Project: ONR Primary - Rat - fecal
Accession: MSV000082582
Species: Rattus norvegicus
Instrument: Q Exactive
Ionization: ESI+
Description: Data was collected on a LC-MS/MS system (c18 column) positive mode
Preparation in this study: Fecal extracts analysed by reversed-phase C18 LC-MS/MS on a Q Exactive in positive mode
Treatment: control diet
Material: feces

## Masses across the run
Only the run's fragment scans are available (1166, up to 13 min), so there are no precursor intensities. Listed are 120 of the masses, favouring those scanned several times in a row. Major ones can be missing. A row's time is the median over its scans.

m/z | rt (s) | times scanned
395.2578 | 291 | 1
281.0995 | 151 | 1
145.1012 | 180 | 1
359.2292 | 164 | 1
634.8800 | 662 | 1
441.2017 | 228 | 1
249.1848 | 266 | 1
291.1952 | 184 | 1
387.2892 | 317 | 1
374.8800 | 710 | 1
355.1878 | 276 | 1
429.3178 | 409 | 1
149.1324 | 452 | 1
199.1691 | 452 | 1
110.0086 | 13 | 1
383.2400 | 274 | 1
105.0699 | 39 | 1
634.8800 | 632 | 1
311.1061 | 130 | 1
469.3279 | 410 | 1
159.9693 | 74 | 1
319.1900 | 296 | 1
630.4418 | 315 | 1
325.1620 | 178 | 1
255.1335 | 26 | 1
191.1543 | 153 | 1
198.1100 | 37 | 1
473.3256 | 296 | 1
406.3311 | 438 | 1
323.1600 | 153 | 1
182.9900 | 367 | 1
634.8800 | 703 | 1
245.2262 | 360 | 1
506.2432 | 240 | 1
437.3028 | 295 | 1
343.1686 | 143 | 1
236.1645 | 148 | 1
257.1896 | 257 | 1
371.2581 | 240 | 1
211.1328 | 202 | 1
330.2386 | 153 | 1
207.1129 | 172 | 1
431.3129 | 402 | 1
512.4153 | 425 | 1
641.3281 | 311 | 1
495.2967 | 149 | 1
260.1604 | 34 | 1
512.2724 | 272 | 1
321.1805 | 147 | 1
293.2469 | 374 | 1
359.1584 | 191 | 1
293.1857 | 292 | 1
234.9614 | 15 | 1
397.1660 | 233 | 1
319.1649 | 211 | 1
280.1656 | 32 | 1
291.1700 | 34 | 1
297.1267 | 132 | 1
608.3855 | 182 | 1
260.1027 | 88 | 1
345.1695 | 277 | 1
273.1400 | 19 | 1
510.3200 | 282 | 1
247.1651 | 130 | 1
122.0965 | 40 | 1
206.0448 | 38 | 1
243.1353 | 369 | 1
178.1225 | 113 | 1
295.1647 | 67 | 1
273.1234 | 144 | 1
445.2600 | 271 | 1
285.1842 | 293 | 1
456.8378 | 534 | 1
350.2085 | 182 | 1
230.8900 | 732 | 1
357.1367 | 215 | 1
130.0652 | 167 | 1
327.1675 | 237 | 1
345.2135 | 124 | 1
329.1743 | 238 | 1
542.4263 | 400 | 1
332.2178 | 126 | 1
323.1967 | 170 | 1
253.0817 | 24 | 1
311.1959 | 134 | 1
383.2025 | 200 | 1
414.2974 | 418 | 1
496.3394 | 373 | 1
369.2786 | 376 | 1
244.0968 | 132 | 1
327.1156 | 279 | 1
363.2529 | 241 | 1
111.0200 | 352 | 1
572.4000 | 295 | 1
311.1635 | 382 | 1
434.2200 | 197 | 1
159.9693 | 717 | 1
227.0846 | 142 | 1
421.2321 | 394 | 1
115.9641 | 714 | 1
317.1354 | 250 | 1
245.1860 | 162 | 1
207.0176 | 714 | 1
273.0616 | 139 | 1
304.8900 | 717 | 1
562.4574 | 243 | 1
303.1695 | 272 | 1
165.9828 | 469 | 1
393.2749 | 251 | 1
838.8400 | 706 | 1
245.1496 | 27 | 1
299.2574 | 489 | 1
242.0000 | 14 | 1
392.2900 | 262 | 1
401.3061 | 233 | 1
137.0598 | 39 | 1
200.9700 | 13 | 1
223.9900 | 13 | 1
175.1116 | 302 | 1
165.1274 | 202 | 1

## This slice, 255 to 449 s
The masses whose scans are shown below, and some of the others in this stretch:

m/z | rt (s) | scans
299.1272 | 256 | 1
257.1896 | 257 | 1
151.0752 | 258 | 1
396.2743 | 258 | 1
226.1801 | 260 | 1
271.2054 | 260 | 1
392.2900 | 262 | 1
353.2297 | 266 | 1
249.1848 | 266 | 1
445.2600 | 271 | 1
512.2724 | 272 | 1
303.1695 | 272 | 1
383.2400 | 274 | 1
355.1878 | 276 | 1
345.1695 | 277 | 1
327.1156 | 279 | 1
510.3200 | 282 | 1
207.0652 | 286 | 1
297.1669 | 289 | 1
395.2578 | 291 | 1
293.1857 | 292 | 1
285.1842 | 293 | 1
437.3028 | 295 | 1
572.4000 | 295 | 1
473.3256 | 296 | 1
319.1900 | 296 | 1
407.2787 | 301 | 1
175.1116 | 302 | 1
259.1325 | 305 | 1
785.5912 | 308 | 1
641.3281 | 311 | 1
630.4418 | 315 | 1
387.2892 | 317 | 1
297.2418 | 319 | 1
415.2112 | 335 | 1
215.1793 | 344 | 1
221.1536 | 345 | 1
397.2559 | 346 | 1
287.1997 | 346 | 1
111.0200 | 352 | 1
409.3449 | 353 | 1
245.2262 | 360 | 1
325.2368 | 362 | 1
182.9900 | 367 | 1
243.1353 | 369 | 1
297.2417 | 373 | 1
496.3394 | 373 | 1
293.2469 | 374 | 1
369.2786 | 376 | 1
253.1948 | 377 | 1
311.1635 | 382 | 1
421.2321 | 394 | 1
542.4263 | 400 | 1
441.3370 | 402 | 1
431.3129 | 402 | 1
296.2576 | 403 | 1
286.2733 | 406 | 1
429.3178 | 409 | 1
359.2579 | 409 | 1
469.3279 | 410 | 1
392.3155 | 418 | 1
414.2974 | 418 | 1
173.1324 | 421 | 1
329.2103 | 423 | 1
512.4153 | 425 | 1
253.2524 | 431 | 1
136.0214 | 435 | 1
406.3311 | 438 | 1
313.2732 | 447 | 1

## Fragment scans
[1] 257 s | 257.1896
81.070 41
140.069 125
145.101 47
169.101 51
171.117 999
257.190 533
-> Ion formula C18H25O+; adduct and structure open. (p = 0.99).
Annotated peaks:
  81.070: C6H9+
  145.101: C11H13+
  169.101: C13H13+ (loss of C5H12O)
  171.117: C13H15+ (loss of C5H10O)
  257.190: C18H25O+ precursor
Candidates for C18H24O [M+H]+, with the chance of each:
  CC12CCc3c(ccc4c3CCCC4)C1CCC2O (8%)
  CC1CCc2c(cc3c(c2CC=O)CCC(C)C3)C1 (3%)
  other (89%)

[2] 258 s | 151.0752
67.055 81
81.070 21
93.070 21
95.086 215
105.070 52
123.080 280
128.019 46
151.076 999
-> C9H11O2+; most likely C9H10O2 as [M+H]+. No structure assigned. (p = 0.72).
Annotated peaks:
  67.055: C5H7+ (loss of C4H4O2)
  81.070: C6H9+ (loss of C3H2O2)
  93.070: C7H9+ (loss of C2H2O2)
  95.086: C7H11+ (loss of C2O2)
  105.070: C8H9+ (loss of CH2O2)
  123.080: C8H11O+ (loss of CO)
  151.076: C9H11O2+ precursor
Candidates for C9H10O2 [M+H]+, with the chance of each:
  2-Ethyl-4-(2-furanyl)-2-propenal, CCC(C=O)=Cc1ccco1 (12%)
  2-methyl-3-(3-methylfuran-2-yl)prop-2-enal, CC(C=O)=Cc1occc1C (6%)
  other (82%)

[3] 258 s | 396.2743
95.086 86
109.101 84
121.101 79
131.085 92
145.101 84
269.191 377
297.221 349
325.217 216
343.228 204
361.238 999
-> C22H38NO5+; most likely C22H34O5 as [M+NH4]+. No structure assigned. (p = 0.95). Likely class: Steroids and steroid derivatives.
Annotated peaks:
  95.086: C7H11+
  109.101: C8H13+
  121.101: C9H13+
  131.085: C10H11+
  145.101: C11H13+
  269.191: C19H25O+
  297.221: C21H29O+
  325.217: C22H29O2+
  343.228: C22H31O3+ (loss of 2 H2O + NH3)
  361.238: C22H33O4+ (loss of H2O + NH3)

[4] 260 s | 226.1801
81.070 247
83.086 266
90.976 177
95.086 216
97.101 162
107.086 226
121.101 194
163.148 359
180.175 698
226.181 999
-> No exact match. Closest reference: FA 13:1;O2 ([M+H-H2O]+ 227.1642), shifted by -0.9840 (+HN -O). That gives C13H24NO2+. Suggests O replaced by NH (such as acid to amide). Treat the relationship as a lead only.
Annotated peaks:
  81.070: C6H9+
  83.086: C6H11+
  95.086: C7H11+
  97.101: C7H13+
  107.086: C8H11+
  121.101: C9H13+
  163.148: C12H19+ (loss of CH5NO2)
  180.175: C12H22N+ (loss of CH2O2)
  226.181: C13H24NO2+ precursor

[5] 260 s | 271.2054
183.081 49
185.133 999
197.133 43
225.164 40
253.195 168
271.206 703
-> Ion formula C19H27O+; adduct and structure open. (p = 1.00).
Annotated peaks:
  185.133: C14H17+ (loss of C5H10O)
  197.133: C15H17+ (loss of C4H10O)
  225.164: C17H21+ (loss of C2H6O)
  253.195: C19H25+ (loss of H2O)
  271.206: C19H27O+ precursor

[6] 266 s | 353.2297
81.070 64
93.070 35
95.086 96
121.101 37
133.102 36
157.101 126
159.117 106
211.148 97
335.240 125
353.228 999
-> Tentative composition C18H34NaO5+. The call may need more than this one scan. (p = 0.66).
Annotated peaks:
  81.070: C6H9+
  93.070: C7H9+
  95.086: C7H11+
  121.101: C9H13+
  133.102: C10H13+
  157.101: C12H13+
  159.117: C12H15+
  211.148: C16H19+
  353.228: C18H34NaO5+ precursor

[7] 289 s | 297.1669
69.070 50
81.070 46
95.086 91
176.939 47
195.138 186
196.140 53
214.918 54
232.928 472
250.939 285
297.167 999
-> Tentative composition C14H26NaO5+. The call may need more than this one scan.

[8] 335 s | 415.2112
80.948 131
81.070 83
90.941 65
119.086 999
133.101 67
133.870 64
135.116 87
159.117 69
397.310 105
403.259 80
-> Tentative composition C24H31O6+. (p = 0.75).
Annotated peaks:
  81.070: C6H9+
  119.086: C9H11+
  133.101: C10H13+
  135.116: C10H15+
  159.117: C12H15+
Candidates for C24H30O6 [M+H]+, with the chance of each:
  Dimethyldibenzylidene sorbitol, Cc1ccc(C2OC3COC(c4ccc(C)c(C)c4)OC3C(C(O)CO)O2)cc1C (8%)
  CCc1ccc(C2OC3COC(c4ccc(CC)cc4)OC3C(C(O)CO)O2)cc1 (3%)
  other (89%)

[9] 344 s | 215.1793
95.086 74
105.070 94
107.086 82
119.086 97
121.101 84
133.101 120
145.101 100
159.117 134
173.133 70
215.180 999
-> Ion formula C16H23+; adduct and structure open. (p = 1.00).
Annotated peaks:
  95.086: C7H11+
  105.070: C8H9+
  107.086: C8H11+
  119.086: C9H11+ (loss of C7H12)
  121.101: C9H13+ (loss of C7H10)
  133.101: C10H13+ (loss of C6H10)
  145.101: C11H13+ (loss of C5H10)
  159.117: C12H15+ (loss of C4H8)
  173.133: C13H17+ (loss of C3H6)
  215.180: C16H23+ precursor

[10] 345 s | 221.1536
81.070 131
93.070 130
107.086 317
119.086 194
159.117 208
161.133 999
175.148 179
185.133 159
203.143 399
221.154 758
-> C14H21O2+; most likely C14H20O2 as [M+H]+. No structure assigned. (p = 0.86).
Annotated peaks:
  81.070: C6H9+
  93.070: C7H9+
  107.086: C8H11+
  119.086: C9H11+
  159.117: C12H15+ (loss of C2H6O2)
  161.133: C12H17+ (loss of C2H4O2)
  175.148: C13H19+ (loss of CH2O2)
  185.133: C14H17+ (loss of 2 H2O)
  203.143: C14H19O+ (loss of H2O)
  221.154: C14H21O2+ precursor

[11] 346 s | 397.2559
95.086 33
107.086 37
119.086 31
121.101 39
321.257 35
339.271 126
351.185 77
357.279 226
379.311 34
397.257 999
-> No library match. Formula: undetermined. Small ions: 121.101 C9H13+, 119.086 C9H11+, 107.086 C8H11+, 95.086 C7H11+.

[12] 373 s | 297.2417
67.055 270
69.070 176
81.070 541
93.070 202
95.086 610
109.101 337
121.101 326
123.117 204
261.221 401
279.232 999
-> Ion formula C18H33O3+; adduct and structure open. (p = 1.00).
Annotated peaks:
  67.055: C5H7+
  69.070: C5H9+
  81.070: C6H9+
  93.070: C7H9+
  95.086: C7H11+
  109.101: C8H13+
  121.101: C9H13+
  123.117: C9H15+
  261.221: C18H29O+ (loss of 2 H2O)
  279.232: C18H31O2+ (loss of H2O)

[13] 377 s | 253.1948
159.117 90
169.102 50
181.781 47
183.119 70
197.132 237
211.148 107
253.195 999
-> Ion formula C19H25+; adduct and structure open. May be an in-source fragment. (p = 1.00).
Annotated peaks:
  159.117: C12H15+ (loss of C7H10)
  169.102: C13H13+ (loss of C6H12)
  197.132: C15H17+ (loss of C4H8)
  211.148: C16H19+ (loss of C3H6)
  253.195: C19H25+ precursor

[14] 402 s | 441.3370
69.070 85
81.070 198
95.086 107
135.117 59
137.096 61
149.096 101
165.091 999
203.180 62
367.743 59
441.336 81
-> Ion formula C29H45O3+; adduct and structure open. (p = 1.00). Likely class: Prenol lipids.
Annotated peaks:
  69.070: C5H9+
  81.070: C6H9+
  95.086: C7H11+
  135.117: C10H15+
  137.096: C9H13O+
  149.096: C10H13O+
  165.091: C10H13O2+
  203.180: C15H23+
  441.336: C29H45O3+ precursor
Candidates for C29H44O3 [M+H]+, with the chance of each:
  13'-hydroxy-alpha-tocotrienol, CC(=CCCC(C)=CCCC(C)=CCCC1(C)CCc2c(C)c(O)c(C)c(C)c2O1)CO (23%)
  CC(C)=CCC(=O)C(C)CCCC(C)=CCCC1(C)CCc2c(C)c(O)c(C)c(C)c2O1 (in silico) (9%)
  CC(C)=CCCC(C)=CCCC(C)=CCCC1(C)CCc2c(C)c(OO)c(C)c(C)c2O1 (4%)
  CC(=CCCC(C)=CCCC(C)CCc1c(C)c(O)c(C)c(C)c1O)CCC=C1COC1 (3%)
  other (61%)

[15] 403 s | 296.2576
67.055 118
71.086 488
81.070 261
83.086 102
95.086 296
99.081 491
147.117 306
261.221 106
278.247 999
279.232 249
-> Ion formula C18H34NO2+; adduct and structure open. (p = 0.98).
Annotated peaks:
  67.055: C5H7+
  71.086: C5H11+
  81.070: C6H9+
  83.086: C6H11+
  95.086: C7H11+
  99.081: C6H11O+
  147.117: C11H15+
  261.221: C18H29O+ (loss of H2O + NH3)
  278.247: C18H32NO+ (loss of H2O)
  279.232: C18H31O2+ (loss of NH3)

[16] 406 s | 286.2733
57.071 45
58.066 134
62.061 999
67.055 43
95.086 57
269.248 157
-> [M+H]+ of Pentadecanoyl Ethanolamide (C17H35NO2); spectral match. CCCCCCCCCCCCCCC(=O)NCCO The spectrum does not place double bonds or branches. (Organic nitrogen compounds > Organonitrogen compounds).
Annotated peaks:
  57.071: C4H9+
  62.061: C2H8NO+
  67.055: C5H7+
  95.086: C7H11+
  269.248: C17H33O2+ (loss of NH3)

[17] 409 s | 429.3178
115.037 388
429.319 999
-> C22H46NaO6+; most likely C22H46O6 as [M+Na]+. No structure assigned. (p = 0.92).
Annotated peaks:
  115.037: C3H8NaO3+
  429.319: C22H46NaO6+ precursor

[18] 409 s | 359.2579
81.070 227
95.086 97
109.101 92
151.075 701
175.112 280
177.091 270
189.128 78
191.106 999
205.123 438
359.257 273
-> Ion formula C23H35O3+; adduct and structure open. (p = 1.00).
Annotated peaks:
  81.070: C6H9+
  95.086: C7H11+
  109.101: C8H13+
  151.075: C9H11O2+
  175.112: C12H15O+
  177.091: C11H13O2+
  189.128: C13H17O+
  191.106: C12H15O2+
  205.123: C13H17O2+
  359.257: C23H35O3+ precursor

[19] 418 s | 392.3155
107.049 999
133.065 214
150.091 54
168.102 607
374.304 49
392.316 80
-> C24H42NO3+; most likely C24H41NO3 as [M+H]+. No structure assigned. (p = 0.99). Likely class: Benzene and substituted derivatives.
Annotated peaks:
  107.049: C7H7O+
  133.065: C9H9O+
  150.091: C9H12NO+
  168.102: C9H14NO2+
  374.304: C24H40NO2+ (loss of H2O)
  392.316: C24H42NO3+ precursor
Candidates for C24H41NO3 [M+H]+, with the chance of each:
  CCCCCCCCCCCCCCC(=O)NC(CO)Cc1ccc(O)cc1 (in silico) (16%)
  other (84%)

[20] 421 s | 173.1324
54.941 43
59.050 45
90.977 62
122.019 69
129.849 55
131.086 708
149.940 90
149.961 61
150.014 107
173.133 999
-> Ion formula C13H17+; adduct and structure open. (p = 0.96).
Annotated peaks:
  131.086: C10H11+ (loss of C3H6)
  173.133: C13H17+ precursor

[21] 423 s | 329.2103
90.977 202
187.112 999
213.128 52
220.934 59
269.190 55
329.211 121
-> C21H29O3+; most likely C21H28O3 as [M+H]+. No structure assigned. (p = 0.96). Likely class: Prenol lipids.
Annotated peaks:
  187.112: C13H15O+
  213.128: C15H17O+
  269.190: C19H25O+ (loss of C2H4O2)
  329.211: C21H29O3+ precursor
Candidates for C21H28O3 [M+H]+, with the chance of each:
  methyl 7-oxodehydroabietate, COC(=O)C1(C)CCCC2(C)c3ccc(C(C)C)cc3C(=O)CC12 (49%)
  COC(=O)C1(C)CCCC2(C)c3cc(O)c(C(C)C)cc3C=CC12 (14%)
  C=C(C)c1cc(O)cc2c1CCC1C(C)(C(=O)OC)CCCC21C (6%)
  other (31%)

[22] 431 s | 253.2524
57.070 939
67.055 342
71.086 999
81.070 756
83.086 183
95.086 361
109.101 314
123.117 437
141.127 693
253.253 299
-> Ion formula C17H33O+; adduct and structure open. (p = 1.00). Likely class: Fatty Acyls.
Annotated peaks:
  57.070: C4H9+
  67.055: C5H7+
  71.086: C5H11+
  81.070: C6H9+
  83.086: C6H11+
  95.086: C7H11+
  109.101: C8H13+
  123.117: C9H15+
  141.127: C9H17O+
  253.253: C17H33O+ precursor

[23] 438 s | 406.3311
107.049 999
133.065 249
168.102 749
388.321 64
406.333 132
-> C25H44NO3+; most likely C25H43NO3 as [M+H]+. No structure assigned. (p = 1.00). Likely class: Benzene and substituted derivatives.
Annotated peaks:
  107.049: C7H7O+
  133.065: C9H9O+
  168.102: C9H14NO2+
  388.321: C25H42NO2+ (loss of H2O)
  406.333: C25H44NO3+ precursor
Candidates for C25H43NO3 [M+H]+, with the chance of each:
  CCCCCCCCCCCCCCCC(=O)NC(CO)Cc1ccc(O)cc1 (in silico) (17%)
  other (83%)

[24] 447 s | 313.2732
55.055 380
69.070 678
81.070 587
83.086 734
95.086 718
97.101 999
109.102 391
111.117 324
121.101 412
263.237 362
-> Ion formula C19H37O3+; adduct and structure open. (p = 1.00). Likely class: Fatty Acyls.
Annotated peaks:
  55.055: C4H7+
  69.070: C5H9+
  81.070: C6H9+
  83.086: C6H11+
  95.086: C7H11+
  97.101: C7H13+
  109.102: C8H13+
  111.117: C8H15+
  121.101: C9H13+
  263.237: C18H31O+

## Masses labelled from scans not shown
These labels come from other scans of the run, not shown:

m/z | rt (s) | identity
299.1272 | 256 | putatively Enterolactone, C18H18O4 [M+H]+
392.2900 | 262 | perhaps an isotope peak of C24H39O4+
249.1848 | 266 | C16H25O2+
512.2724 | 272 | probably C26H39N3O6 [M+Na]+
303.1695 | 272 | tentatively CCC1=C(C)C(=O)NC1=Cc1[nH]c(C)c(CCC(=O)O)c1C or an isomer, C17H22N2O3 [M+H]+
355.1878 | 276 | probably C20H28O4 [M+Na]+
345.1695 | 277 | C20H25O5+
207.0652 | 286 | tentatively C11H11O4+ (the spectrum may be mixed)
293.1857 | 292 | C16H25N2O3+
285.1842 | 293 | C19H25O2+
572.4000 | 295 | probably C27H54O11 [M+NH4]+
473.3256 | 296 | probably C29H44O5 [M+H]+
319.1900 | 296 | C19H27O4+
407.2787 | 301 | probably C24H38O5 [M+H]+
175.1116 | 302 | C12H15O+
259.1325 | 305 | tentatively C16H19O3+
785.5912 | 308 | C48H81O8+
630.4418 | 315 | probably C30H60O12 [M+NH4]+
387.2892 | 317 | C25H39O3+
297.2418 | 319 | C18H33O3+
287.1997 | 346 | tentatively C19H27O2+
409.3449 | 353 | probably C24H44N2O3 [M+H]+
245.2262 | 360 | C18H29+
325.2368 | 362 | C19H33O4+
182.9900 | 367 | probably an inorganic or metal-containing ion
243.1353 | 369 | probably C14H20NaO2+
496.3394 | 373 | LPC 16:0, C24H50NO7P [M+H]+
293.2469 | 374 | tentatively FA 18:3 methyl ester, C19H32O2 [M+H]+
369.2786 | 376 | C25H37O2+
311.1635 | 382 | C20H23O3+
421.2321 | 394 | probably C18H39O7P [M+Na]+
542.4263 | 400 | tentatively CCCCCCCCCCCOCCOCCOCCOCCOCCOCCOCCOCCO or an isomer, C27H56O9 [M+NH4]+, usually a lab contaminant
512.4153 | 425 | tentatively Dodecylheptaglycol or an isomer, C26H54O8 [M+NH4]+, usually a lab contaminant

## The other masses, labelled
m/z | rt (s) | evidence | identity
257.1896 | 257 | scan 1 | C18H25O+
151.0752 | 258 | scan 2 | probably C9H10O2 [M+H]+
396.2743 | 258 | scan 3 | probably C22H34O5 [M+NH4]+
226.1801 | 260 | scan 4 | C13H24NO2+
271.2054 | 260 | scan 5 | C19H27O+
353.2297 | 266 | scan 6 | tentatively C18H34NaO5+
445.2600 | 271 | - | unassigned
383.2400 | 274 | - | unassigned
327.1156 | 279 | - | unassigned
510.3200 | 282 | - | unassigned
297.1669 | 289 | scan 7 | tentatively C14H26NaO5+
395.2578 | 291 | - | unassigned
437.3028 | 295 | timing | probably [M+H-2H2O]+ of the molecule that gives 473.3256 (C29H44O5)
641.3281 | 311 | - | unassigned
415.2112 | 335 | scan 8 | tentatively C24H31O6+
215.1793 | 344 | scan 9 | C16H23+
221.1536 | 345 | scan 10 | probably C14H20O2 [M+H]+
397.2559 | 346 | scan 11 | unassigned
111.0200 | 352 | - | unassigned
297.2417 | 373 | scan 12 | C18H33O3+
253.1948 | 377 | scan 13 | C19H25+
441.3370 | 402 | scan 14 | C29H45O3+
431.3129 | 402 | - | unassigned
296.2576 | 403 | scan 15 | C18H34NO2+
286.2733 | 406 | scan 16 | putatively Pentadecanoyl Ethanolamide or an isomer, C17H35NO2 [M+H]+
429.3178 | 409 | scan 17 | probably C22H46O6 [M+Na]+
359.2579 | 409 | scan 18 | C23H35O3+
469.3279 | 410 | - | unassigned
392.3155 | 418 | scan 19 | probably C24H41NO3 [M+H]+
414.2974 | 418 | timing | probably [M+Na]+ of the molecule that gives 392.3155 (C24H41NO3)
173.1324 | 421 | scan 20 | C13H17+
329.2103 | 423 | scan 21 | probably C21H28O3 [M+H]+
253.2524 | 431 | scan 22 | C17H33O+
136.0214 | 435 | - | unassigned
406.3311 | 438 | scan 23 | probably C25H43NO3 [M+H]+
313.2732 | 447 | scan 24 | C19H37O3+

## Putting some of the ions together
- At 296 s, 2 masses probably come from one molecule, C29H44O5: 473.3256 [M+H]+ and 437.3028 [M+H-2H2O]+.
- At 418 s, 2 masses probably come from one molecule, C24H41NO3: 392.3155 [M+H]+ and 414.2974 [M+Na]+.